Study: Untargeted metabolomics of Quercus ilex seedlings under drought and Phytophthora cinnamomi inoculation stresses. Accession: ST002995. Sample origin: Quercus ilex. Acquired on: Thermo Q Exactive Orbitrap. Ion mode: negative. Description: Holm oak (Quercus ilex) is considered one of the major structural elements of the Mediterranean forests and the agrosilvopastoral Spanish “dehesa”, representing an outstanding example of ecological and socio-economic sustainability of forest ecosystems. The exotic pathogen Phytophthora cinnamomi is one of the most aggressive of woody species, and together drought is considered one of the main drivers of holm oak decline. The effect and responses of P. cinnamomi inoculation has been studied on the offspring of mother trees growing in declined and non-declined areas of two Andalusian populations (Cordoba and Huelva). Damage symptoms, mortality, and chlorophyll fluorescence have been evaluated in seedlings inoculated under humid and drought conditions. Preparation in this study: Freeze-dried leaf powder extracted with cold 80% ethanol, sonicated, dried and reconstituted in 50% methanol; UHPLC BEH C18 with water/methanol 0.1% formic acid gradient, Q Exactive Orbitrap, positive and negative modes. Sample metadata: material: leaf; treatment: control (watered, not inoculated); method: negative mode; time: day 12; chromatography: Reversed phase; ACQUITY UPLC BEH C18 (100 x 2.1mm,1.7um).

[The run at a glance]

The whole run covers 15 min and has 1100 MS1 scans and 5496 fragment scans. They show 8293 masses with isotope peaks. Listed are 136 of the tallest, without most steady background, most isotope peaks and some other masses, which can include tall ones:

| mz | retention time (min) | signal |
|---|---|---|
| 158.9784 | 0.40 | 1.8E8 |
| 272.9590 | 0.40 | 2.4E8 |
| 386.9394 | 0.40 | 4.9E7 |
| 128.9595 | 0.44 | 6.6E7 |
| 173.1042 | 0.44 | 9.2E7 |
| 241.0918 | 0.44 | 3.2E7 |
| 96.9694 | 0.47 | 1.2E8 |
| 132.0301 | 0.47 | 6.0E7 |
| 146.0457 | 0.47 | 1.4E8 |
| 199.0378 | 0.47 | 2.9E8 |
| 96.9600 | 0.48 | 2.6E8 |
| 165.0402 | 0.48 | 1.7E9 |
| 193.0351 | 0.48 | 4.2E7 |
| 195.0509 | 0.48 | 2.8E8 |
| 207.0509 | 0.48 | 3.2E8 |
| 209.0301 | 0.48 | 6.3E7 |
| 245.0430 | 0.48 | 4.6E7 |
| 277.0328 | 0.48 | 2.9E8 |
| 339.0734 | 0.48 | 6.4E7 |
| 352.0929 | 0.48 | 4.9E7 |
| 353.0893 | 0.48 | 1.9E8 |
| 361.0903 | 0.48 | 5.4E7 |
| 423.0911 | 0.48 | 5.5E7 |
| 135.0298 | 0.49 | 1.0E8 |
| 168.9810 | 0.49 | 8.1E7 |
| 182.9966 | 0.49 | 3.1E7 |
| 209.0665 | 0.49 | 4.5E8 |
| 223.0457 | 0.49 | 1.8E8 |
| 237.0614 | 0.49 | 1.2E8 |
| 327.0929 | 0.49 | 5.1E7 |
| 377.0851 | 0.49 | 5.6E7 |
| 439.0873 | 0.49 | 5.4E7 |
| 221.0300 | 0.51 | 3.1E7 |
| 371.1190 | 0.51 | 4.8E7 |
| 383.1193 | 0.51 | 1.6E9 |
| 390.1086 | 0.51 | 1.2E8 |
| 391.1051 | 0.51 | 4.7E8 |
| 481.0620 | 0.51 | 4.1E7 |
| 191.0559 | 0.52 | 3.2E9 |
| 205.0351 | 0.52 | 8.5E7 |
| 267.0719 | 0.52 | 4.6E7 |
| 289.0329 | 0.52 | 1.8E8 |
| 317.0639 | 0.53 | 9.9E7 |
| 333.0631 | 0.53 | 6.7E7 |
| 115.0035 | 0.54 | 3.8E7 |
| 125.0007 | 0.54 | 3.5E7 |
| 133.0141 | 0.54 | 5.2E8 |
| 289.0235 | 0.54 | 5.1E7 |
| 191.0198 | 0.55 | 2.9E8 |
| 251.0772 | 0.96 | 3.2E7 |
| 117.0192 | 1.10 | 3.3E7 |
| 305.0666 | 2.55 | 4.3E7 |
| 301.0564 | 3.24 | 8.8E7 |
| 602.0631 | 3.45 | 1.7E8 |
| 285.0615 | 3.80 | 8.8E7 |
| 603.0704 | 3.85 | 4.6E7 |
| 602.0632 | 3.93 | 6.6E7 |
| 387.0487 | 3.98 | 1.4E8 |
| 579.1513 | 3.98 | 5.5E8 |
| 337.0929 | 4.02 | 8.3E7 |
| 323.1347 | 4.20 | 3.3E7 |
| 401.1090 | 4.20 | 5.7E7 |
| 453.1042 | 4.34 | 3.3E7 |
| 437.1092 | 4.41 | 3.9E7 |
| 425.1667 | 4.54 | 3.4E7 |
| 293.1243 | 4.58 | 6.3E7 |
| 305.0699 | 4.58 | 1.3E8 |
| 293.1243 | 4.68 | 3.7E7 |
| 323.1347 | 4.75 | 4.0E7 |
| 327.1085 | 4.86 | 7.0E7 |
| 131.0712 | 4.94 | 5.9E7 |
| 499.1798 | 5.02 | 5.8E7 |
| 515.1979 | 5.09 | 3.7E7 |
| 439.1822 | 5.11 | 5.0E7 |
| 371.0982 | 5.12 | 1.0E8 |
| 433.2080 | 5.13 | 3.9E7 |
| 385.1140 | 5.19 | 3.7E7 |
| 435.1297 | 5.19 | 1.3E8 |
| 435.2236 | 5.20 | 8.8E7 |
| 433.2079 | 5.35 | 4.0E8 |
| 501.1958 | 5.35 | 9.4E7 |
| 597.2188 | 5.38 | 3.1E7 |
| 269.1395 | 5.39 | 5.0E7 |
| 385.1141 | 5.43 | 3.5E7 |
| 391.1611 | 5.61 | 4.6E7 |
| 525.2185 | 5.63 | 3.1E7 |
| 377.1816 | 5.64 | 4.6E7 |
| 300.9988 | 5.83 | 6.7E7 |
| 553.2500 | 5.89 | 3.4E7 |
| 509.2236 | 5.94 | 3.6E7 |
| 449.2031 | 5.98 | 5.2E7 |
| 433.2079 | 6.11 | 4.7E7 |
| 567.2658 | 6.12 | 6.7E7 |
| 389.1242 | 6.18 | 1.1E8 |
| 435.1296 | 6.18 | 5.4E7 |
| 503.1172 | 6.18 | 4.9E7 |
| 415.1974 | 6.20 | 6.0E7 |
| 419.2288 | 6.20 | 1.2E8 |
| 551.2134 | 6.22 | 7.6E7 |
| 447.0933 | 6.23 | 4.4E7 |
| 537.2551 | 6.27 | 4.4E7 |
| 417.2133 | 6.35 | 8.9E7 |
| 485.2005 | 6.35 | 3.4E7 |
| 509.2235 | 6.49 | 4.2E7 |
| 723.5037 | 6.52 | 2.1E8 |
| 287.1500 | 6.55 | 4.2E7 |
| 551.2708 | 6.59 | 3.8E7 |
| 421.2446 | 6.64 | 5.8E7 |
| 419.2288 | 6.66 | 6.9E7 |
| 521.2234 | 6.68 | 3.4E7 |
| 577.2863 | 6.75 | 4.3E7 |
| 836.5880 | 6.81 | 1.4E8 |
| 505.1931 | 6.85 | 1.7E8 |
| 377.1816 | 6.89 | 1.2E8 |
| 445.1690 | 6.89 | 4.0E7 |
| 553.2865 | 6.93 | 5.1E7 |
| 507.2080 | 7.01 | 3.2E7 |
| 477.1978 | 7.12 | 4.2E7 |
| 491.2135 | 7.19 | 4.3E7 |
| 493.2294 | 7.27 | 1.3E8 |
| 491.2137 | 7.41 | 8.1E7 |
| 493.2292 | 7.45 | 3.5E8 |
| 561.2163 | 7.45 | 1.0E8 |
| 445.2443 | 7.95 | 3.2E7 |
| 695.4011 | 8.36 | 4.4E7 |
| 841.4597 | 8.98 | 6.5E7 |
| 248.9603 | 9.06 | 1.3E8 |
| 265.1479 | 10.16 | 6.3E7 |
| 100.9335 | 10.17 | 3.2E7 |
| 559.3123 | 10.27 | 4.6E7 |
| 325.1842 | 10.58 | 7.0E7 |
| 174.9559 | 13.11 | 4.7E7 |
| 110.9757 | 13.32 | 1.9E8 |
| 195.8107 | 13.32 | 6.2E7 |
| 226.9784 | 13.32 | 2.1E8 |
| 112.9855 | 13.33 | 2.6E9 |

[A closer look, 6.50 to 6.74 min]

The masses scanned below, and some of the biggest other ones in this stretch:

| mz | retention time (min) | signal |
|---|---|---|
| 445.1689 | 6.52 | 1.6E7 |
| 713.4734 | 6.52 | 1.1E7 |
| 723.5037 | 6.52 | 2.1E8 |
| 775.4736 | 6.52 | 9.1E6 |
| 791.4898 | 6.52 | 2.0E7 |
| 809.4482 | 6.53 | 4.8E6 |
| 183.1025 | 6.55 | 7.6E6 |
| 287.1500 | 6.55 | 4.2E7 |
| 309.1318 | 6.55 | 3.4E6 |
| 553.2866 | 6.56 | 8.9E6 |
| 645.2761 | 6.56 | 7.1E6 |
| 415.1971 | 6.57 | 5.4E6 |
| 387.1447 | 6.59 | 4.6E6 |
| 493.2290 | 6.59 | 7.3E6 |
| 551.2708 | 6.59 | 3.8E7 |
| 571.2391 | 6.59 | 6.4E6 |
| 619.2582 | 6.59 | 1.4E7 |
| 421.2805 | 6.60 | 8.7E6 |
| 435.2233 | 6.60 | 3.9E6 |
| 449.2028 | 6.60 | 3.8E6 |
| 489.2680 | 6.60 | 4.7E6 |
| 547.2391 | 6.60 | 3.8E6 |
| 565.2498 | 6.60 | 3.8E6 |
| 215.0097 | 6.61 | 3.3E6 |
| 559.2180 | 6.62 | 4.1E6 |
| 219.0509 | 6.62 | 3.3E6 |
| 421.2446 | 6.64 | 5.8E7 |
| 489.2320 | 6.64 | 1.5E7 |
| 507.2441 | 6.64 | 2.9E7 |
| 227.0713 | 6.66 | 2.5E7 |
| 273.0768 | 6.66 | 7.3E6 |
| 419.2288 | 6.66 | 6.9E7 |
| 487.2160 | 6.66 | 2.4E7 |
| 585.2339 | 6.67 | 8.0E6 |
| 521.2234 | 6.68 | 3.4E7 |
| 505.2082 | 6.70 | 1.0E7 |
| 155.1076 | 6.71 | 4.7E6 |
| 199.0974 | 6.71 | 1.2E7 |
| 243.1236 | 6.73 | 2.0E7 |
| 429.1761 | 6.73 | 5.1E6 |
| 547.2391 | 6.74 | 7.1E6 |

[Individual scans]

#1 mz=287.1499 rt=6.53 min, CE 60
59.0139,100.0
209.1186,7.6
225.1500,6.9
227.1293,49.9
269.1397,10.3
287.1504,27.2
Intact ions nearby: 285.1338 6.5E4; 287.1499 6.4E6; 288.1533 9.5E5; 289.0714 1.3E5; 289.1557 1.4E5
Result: Composition C14H23O6-; not identified further. (p = 1.00).
Fragment ions: m/z 287.1504 C14H23O6- (precursor) | m/z 269.1397 C14H21O5- | m/z 227.1293 C12H19O4- | m/z 225.1500 C13H21O3- | m/z 209.1186 C12H17O3- | m/z 59.0139 C2H3O2-

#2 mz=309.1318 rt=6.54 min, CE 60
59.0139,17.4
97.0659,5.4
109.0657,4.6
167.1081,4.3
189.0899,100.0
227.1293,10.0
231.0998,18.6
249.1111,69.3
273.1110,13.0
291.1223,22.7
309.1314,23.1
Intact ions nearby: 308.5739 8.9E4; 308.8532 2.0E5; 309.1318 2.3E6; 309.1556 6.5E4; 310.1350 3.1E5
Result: C14H22NaO6-; most likely C14H24O6 as [M+Na-2H]-. No structure assigned. This ion alone may not settle the call. (p = 0.92).
Fragment ions: m/z 309.1314 C14H22NaO6- (precursor) | m/z 291.1223 C14H20NaO5- | m/z 249.1111 C12H18NaO4- | m/z 231.0998 C12H16NaO3- | m/z 227.1293 C12H19O4- | m/z 189.0899 C10H14NaO2- | m/z 167.1081 C10H15O2- | m/z 109.0657 C7H9O- | m/z 97.0659 C6H9O- | m/z 59.0139 C2H3O2-

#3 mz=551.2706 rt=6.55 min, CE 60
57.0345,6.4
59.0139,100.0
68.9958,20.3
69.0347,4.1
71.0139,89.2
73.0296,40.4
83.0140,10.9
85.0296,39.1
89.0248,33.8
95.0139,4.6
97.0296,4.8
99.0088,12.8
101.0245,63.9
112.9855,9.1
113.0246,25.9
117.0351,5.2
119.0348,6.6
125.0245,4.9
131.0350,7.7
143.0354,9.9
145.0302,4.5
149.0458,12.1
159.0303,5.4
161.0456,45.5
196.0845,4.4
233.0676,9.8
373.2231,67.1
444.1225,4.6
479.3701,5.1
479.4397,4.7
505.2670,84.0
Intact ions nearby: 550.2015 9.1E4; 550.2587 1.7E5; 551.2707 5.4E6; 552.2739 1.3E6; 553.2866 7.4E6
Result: Composition C25H43O13-; not identified further. (p = 1.00).
Fragment ions: m/z 505.2670 C24H41O11- | m/z 373.2231 C19H33O7- | m/z 233.0676 C9H13O7- | m/z 161.0456 C6H9O5- | m/z 159.0303 C6H7O5- | m/z 149.0458 C5H9O5- | m/z 145.0302 C9H5O2- | m/z 143.0354 C6H7O4- | m/z 131.0350 C5H7O4- | m/z 125.0245 C6H5O3- | m/z 119.0348 C4H7O4- | m/z 117.0351 C8H5O- | m/z 113.0246 C5H5O3- | m/z 101.0245 C4H5O3- | m/z 99.0088 C4H3O3- | m/z 97.0296 C5H5O2- | m/z 95.0139 C5H3O2- | m/z 89.0248 C3H5O3- | m/z 85.0296 C4H5O2- | m/z 83.0140 C4H3O2- | m/z 73.0296 C3H5O2- | m/z 71.0139 C3H3O2- | m/z 69.0347 C4H5O- | m/z 59.0139 C2H3O2- | m/z 57.0345 C3H5O-

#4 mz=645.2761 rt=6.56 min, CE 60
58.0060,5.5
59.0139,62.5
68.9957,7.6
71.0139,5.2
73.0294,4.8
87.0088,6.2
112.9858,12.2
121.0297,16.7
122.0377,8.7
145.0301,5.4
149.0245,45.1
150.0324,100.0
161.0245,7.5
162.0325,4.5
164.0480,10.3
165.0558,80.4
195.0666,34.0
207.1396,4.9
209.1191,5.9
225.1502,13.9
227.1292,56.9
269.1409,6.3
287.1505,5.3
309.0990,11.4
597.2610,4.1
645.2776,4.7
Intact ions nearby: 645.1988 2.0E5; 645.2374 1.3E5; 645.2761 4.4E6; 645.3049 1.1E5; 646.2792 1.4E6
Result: C30H45O15-; most likely C30H46O15 as [M-H]-. No structure assigned. (p = 0.93).
Fragment ions: m/z 645.2776 C30H45O15- (precursor) | m/z 309.0990 C15H17O7- | m/z 287.1505 C14H23O6- | m/z 227.1292 C12H19O4- | m/z 225.1502 C13H21O3- | m/z 209.1191 C12H17O3- | m/z 207.1396 C13H19O2- | m/z 195.0666 C10H11O4- | m/z 165.0558 C9H9O3- | m/z 164.0480 C9H8O3-• | m/z 161.0245 C9H5O3- | m/z 150.0324 C8H6O3-• | m/z 149.0245 C8H5O3- | m/z 145.0301 C9H5O2- | m/z 121.0297 C7H5O2- | m/z 87.0088 C3H3O3- | m/z 73.0294 C3H5O2- | m/z 71.0139 C3H3O2- | m/z 59.0139 C2H3O2-

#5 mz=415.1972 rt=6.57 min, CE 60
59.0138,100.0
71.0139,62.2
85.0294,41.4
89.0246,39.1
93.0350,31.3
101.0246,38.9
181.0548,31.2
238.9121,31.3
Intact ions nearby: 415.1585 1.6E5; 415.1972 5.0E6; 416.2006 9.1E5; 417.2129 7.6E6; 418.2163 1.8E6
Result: Composition C20H31O9-; not identified further. (p = 1.00).
Fragment ions: m/z 101.0246 C4H5O3- | m/z 93.0350 C6H5O- | m/z 89.0246 C3H5O3- | m/z 85.0294 C4H5O2- | m/z 71.0139 C3H3O2- | m/z 59.0138 C2H3O2-

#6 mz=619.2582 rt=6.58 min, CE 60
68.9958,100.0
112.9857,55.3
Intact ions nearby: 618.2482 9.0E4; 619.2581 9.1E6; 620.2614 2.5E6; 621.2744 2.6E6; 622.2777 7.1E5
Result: Composition C26H44NaO15-; not identified further. This ion alone may not settle the call. (p = 0.98).
Fragment ions: m/z 112.9857 C2H2NaO4- | m/z 68.9958 CH2NaO2-

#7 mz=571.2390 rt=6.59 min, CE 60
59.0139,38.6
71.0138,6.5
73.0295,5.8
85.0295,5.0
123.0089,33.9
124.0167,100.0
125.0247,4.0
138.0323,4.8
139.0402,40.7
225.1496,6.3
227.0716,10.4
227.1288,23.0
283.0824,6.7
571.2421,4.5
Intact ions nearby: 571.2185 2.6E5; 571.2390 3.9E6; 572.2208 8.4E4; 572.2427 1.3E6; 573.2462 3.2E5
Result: C27H39O13-; most likely C27H40O13 as [M-H]-. No structure assigned. (p = 0.97).
Fragment ions: m/z 571.2421 C27H39O13- (precursor) | m/z 283.0824 C13H15O7- | m/z 227.1288 C12H19O4- | m/z 227.0716 C14H11O3- | m/z 225.1496 C13H21O3- | m/z 139.0402 C7H7O3- | m/z 125.0247 C6H5O3- | m/z 124.0167 C6H4O3-• | m/z 85.0295 C4H5O2- | m/z 73.0295 C3H5O2- | m/z 71.0138 C3H3O2- | m/z 59.0139 C2H3O2-

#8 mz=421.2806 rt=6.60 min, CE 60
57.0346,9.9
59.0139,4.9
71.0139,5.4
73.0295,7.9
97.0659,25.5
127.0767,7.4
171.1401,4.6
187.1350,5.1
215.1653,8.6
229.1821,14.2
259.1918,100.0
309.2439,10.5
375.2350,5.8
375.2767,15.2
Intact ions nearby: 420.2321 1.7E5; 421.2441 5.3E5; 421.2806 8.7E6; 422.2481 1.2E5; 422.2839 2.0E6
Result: Composition C21H41O8-; not identified further. (p = 0.99). Likely class: Prenol lipids.
Fragment ions: m/z 309.2439 C19H33O3- | m/z 259.1918 C14H27O4- | m/z 229.1821 C13H25O3- | m/z 215.1653 C12H23O3- | m/z 187.1350 C10H19O3- | m/z 171.1401 C10H19O2- | m/z 127.0767 C7H11O2- | m/z 97.0659 C6H9O- | m/z 73.0295 C3H5O2- | m/z 71.0139 C3H3O2- | m/z 59.0139 C2H3O2- | m/z 57.0346 C3H5O-

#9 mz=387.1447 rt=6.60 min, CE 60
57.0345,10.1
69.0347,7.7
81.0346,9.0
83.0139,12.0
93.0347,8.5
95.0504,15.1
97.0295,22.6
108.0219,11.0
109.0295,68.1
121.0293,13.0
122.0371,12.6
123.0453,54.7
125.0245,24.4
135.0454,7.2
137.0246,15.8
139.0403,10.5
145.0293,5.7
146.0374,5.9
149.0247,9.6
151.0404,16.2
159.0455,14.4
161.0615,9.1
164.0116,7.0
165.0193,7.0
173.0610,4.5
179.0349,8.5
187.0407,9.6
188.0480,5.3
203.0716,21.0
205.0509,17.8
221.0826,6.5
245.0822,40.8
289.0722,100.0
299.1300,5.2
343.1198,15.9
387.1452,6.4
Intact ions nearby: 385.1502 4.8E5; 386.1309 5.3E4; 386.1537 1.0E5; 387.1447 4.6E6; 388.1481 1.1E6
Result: C21H23O7-; most likely C21H24O7 as [M-H]-. No structure assigned. (p = 0.98). Likely class: Flavonoids.
Fragment ions: m/z 387.1452 C21H23O7- (precursor) | m/z 343.1198 C19H19O6- | m/z 299.1300 C18H19O4- | m/z 289.0722 C15H13O6- | m/z 245.0822 C14H13O4- | m/z 221.0826 C12H13O4- | m/z 205.0509 C11H9O4- | m/z 203.0716 C12H11O3- | m/z 187.0407 C11H7O3- | m/z 179.0349 C9H7O4- | m/z 173.0610 C11H9O2- | m/z 165.0193 C8H5O4- | m/z 161.0615 C10H9O2- | m/z 159.0455 C10H7O2- | m/z 151.0404 C8H7O3- | m/z 149.0247 C8H5O3- | m/z 145.0293 C9H5O2- | m/z 139.0403 C7H7O3- | m/z 137.0246 C7H5O3- | m/z 135.0454 C8H7O2- | m/z 125.0245 C6H5O3- | m/z 123.0453 C7H7O2- | m/z 122.0371 C7H6O2-• | m/z 121.0293 C7H5O2- | m/z 109.0295 C6H5O2- | m/z 108.0219 C6H4O2-• | m/z 97.0295 C5H5O2- | m/z 95.0504 C6H7O- | m/z 93.0347 C6H5O- | m/z 83.0139 C4H3O2- | m/z 81.0346 C5H5O- | m/z 69.0347 C4H5O- | m/z 57.0345 C3H5O-

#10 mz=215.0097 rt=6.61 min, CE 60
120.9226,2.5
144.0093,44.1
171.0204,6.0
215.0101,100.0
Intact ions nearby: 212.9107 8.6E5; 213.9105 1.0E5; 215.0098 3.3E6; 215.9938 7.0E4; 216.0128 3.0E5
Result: C10H3N2O4-; most likely C10H4N2O4 as [M-H]-. No structure assigned. (p = 0.99).
Possible structures for C10H4N2O4 [M-H]- (probability): pyrrolo[3,4-f]isoindole-1,3,5,7-tetrone, O=c1[nH]c(=O)c2cc3c(=O)[nH]c(=O)c3cc12 49% | pyrrolo[3,4-e]isoindole-1,3,6,8-tetrone, O=c1[nH]c(=O)c2c1ccc1c(=O)[nH]c(=O)c12 11% | 3,5-diiminofuro[3,4-f][2]benzofuran-1,7-dione, N=c1oc(=O)c2cc3c(=O)oc(=N)c3cc12 4% | not listed 36%

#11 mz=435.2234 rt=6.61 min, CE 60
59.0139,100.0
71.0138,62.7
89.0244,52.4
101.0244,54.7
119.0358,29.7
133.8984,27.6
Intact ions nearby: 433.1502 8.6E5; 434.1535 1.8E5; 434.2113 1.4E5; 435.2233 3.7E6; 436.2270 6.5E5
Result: Composition C20H35O10-; not identified further. (p = 1.00).
Fragment ions: m/z 119.0358 C4H7O4- | m/z 101.0244 C4H5O3- | m/z 89.0244 C3H5O3- | m/z 71.0138 C3H3O2- | m/z 59.0139 C2H3O2-

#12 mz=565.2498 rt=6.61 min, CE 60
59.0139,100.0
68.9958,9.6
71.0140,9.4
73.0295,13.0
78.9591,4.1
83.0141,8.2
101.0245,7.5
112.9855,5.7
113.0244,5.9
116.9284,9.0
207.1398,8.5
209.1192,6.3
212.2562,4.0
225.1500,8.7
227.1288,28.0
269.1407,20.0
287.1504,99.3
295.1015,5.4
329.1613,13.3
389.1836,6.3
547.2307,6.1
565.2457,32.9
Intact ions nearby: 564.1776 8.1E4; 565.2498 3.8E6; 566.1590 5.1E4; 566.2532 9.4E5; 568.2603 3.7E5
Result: C25H41O14-; most likely C25H42O14 as [M-H]-. No structure assigned. (p = 0.95).
Fragment ions: m/z 565.2457 C25H41O14- (precursor) | m/z 329.1613 C16H25O7- | m/z 287.1504 C14H23O6- | m/z 227.1288 C12H19O4- | m/z 225.1500 C13H21O3- | m/z 209.1192 C12H17O3- | m/z 207.1398 C13H19O2- | m/z 113.0244 C5H5O3- | m/z 101.0245 C4H5O3- | m/z 83.0141 C4H3O2- | m/z 73.0295 C3H5O2- | m/z 71.0140 C3H3O2- | m/z 59.0139 C2H3O2-

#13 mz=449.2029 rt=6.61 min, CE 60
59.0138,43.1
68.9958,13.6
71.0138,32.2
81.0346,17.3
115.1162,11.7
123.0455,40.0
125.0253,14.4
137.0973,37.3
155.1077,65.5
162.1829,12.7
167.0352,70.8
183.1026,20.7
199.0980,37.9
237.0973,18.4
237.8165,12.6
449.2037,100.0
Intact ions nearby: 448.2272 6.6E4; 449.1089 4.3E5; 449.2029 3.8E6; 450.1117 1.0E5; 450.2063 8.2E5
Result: Best ion formula, uncertain: C20H33O11-. A better scan would help confirm this. (p = 0.86).
Fragment ions: m/z 449.2037 C20H33O11- (precursor) | m/z 237.0973 C9H17O7- | m/z 199.0980 C10H15O4- | m/z 183.1026 C10H15O3- | m/z 167.0352 C8H7O4- | m/z 155.1077 C9H15O2- | m/z 137.0973 C9H13O- | m/z 125.0253 C6H5O3- | m/z 123.0455 C7H7O2- | m/z 81.0346 C5H5O- | m/z 71.0138 C3H3O2- | m/z 59.0138 C2H3O2-
Possible structures (probability): CC(O)C=C=C1C(C)(C)CC(O)C(OC2OC(CO)C(O)C(O)C2O)C1(C)O as [M+HCOO]- 11% | CC(=O)C=CC1(O)C(C)C(OC2OC(CO)C(O)C(O)C2O)C(O)CC1(C)C as [M+HCOO]- 7% | C=CC(C)(CCC=CCO)OC1OC(COC2OCC(O)(CO)C2O)C(O)C(O)C1O as [M-H]- 3% | not listed 79%

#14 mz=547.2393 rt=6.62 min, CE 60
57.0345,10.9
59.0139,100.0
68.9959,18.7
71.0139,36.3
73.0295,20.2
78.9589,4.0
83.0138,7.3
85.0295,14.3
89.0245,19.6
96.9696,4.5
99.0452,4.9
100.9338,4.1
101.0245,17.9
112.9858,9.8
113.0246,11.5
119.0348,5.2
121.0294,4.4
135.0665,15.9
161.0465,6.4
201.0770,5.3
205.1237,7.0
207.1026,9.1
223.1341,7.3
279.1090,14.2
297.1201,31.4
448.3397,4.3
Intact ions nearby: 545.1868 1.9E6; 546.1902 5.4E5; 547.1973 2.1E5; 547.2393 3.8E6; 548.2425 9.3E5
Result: Elutes with scan 12, and the two masses fit one molecule, C25H42O14, as [M-H]- there and [M-H-H2O]- here. The ion is then C25H39O13-.
Fragment ions: m/z 297.1201 C11H21O9- | m/z 279.1090 C11H19O8- | m/z 223.1341 C13H19O3- | m/z 207.1026 C12H15O3- | m/z 205.1237 C13H17O2- | m/z 201.0770 C9H13O5- | m/z 161.0465 C6H9O5- | m/z 135.0665 C5H11O4- | m/z 121.0294 C7H5O2- | m/z 119.0348 C4H7O4- | m/z 113.0246 C5H5O3- | m/z 101.0245 C4H5O3- | m/z 99.0452 C5H7O2- | m/z 89.0245 C3H5O3- | m/z 85.0295 C4H5O2- | m/z 83.0138 C4H3O2- | m/z 73.0295 C3H5O2- | m/z 71.0139 C3H3O2- | m/z 59.0139 C2H3O2- | m/z 57.0345 C3H5O-

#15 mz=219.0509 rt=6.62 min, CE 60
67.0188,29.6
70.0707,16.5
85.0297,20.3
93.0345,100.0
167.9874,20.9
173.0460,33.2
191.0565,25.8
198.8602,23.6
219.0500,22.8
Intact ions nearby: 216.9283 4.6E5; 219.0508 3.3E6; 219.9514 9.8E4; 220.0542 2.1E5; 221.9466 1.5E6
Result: Composition C8H11O7-; not identified further. (p = 1.00).
Fragment ions: m/z 219.0500 C8H11O7- (precursor) | m/z 191.0565 C7H11O6- | m/z 173.0460 C7H9O5- | m/z 93.0345 C6H5O- | m/z 85.0297 C4H5O2- | m/z 67.0188 C4H3O-

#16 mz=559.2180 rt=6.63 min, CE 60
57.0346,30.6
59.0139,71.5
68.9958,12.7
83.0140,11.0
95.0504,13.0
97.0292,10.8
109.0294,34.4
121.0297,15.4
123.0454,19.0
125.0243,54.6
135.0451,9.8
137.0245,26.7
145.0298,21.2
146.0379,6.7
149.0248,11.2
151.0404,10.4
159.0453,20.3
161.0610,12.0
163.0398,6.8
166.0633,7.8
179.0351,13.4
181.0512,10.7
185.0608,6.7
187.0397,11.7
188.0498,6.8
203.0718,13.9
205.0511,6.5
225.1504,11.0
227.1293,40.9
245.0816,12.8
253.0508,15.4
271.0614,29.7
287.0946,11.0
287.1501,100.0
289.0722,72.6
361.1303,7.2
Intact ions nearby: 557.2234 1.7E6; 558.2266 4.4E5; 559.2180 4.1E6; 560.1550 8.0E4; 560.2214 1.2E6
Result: Composition C29H35O11-; not identified further. (p = 0.98).
Fragment ions: m/z 361.1303 C19H21O7- | m/z 289.0722 C15H13O6- | m/z 287.1501 C14H23O6- | m/z 271.0614 C15H11O5- | m/z 253.0508 C15H9O4- | m/z 245.0816 C14H13O4- | m/z 227.1293 C12H19O4- | m/z 225.1504 C13H21O3- | m/z 205.0511 C11H9O4- | m/z 203.0718 C12H11O3- | m/z 187.0397 C11H7O3- | m/z 185.0608 C12H9O2- | m/z 181.0512 C9H9O4- | m/z 179.0351 C9H7O4- | m/z 163.0398 C9H7O3- | m/z 161.0610 C10H9O2- | m/z 159.0453 C10H7O2- | m/z 151.0404 C8H7O3- | m/z 149.0248 C8H5O3- | m/z 145.0298 C9H5O2- | m/z 137.0245 C7H5O3- | m/z 135.0451 C8H7O2- | m/z 125.0243 C6H5O3- | m/z 123.0454 C7H7O2- | m/z 121.0297 C7H5O2- | m/z 109.0294 C6H5O2- | m/z 97.0292 C5H5O2- | m/z 95.0504 C6H7O- | m/z 83.0140 C4H3O2- | m/z 59.0139 C2H3O2- | m/z 57.0346 C3H5O-

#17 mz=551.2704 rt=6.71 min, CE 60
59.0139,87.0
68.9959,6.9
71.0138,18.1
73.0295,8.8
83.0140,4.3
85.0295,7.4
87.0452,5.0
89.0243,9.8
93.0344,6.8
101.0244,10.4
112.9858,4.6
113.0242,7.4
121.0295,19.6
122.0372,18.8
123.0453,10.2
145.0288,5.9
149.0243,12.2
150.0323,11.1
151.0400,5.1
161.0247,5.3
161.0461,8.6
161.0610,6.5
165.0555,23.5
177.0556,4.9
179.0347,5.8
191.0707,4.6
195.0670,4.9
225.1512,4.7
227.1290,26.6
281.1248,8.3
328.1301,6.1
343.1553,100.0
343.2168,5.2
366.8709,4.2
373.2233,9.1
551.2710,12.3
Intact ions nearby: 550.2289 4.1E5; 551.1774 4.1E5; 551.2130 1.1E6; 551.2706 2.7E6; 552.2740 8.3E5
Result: Best ion formula, uncertain: C25H43O13-. (p = 0.59).
Fragment ions: m/z 551.2710 C25H43O13- (precursor) | m/z 373.2233 C19H33O7- | m/z 281.1248 C11H21O8- | m/z 227.1290 C12H19O4- | m/z 195.0670 C10H11O4- | m/z 191.0707 C11H11O3- | m/z 179.0347 C9H7O4- | m/z 177.0556 C10H9O3- | m/z 165.0555 C9H9O3- | m/z 161.0610 C10H9O2- | m/z 161.0461 C6H9O5- | m/z 161.0247 C9H5O3- | m/z 151.0400 C8H7O3- | m/z 150.0323 C8H6O3-• | m/z 149.0243 C8H5O3- | m/z 145.0288 C9H5O2- | m/z 123.0453 C7H7O2- | m/z 122.0372 C7H6O2-• | m/z 121.0295 C7H5O2- | m/z 113.0242 C5H5O3- | m/z 101.0244 C4H5O3- | m/z 93.0344 C6H5O- | m/z 89.0243 C3H5O3- | m/z 87.0452 C4H7O2- | m/z 85.0295 C4H5O2- | m/z 83.0140 C4H3O2- | m/z 73.0295 C3H5O2- | m/z 71.0138 C3H3O2- | m/z 59.0139 C2H3O2-

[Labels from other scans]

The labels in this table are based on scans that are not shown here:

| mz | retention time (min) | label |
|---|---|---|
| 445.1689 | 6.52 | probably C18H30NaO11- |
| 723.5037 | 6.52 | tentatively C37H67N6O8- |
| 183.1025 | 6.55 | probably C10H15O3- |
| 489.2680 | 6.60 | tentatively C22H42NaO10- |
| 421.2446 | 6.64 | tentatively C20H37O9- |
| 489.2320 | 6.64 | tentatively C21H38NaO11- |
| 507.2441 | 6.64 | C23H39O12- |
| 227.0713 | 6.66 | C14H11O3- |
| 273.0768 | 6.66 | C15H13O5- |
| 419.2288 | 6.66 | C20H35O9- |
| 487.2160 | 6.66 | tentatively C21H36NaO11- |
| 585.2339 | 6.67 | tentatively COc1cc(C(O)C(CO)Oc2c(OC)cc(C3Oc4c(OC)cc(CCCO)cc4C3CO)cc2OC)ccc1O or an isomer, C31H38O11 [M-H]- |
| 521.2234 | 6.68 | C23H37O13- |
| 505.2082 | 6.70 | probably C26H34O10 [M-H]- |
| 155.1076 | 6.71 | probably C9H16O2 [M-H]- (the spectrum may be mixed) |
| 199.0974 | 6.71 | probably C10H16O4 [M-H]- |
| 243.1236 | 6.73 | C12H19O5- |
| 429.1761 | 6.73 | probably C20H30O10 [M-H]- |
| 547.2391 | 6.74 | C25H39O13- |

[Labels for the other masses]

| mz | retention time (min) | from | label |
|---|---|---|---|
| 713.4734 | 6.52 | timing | probably [M+Cl]- of the molecule that gives 723.5037 (tentatively C36H66N6O6) |
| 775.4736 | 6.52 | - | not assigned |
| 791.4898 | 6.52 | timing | probably [M+HCOO+HCOONa]- of the molecule that gives 723.5037 (tentatively C36H66N6O6) |
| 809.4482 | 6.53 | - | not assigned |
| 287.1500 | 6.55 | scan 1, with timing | probably [M-H]- of the molecule that gives 309.1318 (C14H24O6) |
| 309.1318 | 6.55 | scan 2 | probably C14H24O6 [M+Na-2H]- |
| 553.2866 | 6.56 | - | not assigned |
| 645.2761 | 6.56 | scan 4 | probably C30H46O15 [M-H]- |
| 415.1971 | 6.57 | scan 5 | C20H31O9- |
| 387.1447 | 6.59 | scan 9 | probably C21H24O7 [M-H]- |
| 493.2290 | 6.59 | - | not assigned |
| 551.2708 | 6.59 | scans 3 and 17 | C25H43O13- |
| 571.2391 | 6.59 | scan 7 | probably C27H40O13 [M-H]- |
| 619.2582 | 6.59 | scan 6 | probably C26H44NaO15- |
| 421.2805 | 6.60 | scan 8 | C21H41O8- |
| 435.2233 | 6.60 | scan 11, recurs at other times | C20H35O10- (perhaps background, or a peak's tail) |
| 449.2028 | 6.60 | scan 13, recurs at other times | tentatively C20H33O11- (perhaps background, or a peak's tail) |
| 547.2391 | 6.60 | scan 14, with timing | probably [M-H-H2O]- of the molecule that gives 565.2498 (C25H42O14) |
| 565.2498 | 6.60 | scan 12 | probably C25H42O14 [M-H]- |
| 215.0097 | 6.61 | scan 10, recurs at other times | probably C10H4N2O4 [M-H]- (perhaps background, or a peak's tail) |
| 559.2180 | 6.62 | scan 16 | C29H35O11- |
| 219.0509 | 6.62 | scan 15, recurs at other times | C8H11O7- (perhaps background, or a peak's tail) |

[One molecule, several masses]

- At 6.52 min, 3 masses probably come from one molecule, C36H66N6O6: 723.5037 [M+HCOO]-, 713.4734 [M+Cl]- and 791.4898 [M+HCOO+HCOONa]-.
- At 6.55 min, 2 masses probably come from one molecule, C14H24O6: 309.1318 [M+Na-2H]- and 287.1500 [M-H]-.
- At 6.60 min, 2 masses probably come from one molecule, C25H42O14: 565.2498 [M-H]- and 547.2391 [M-H-H2O]-.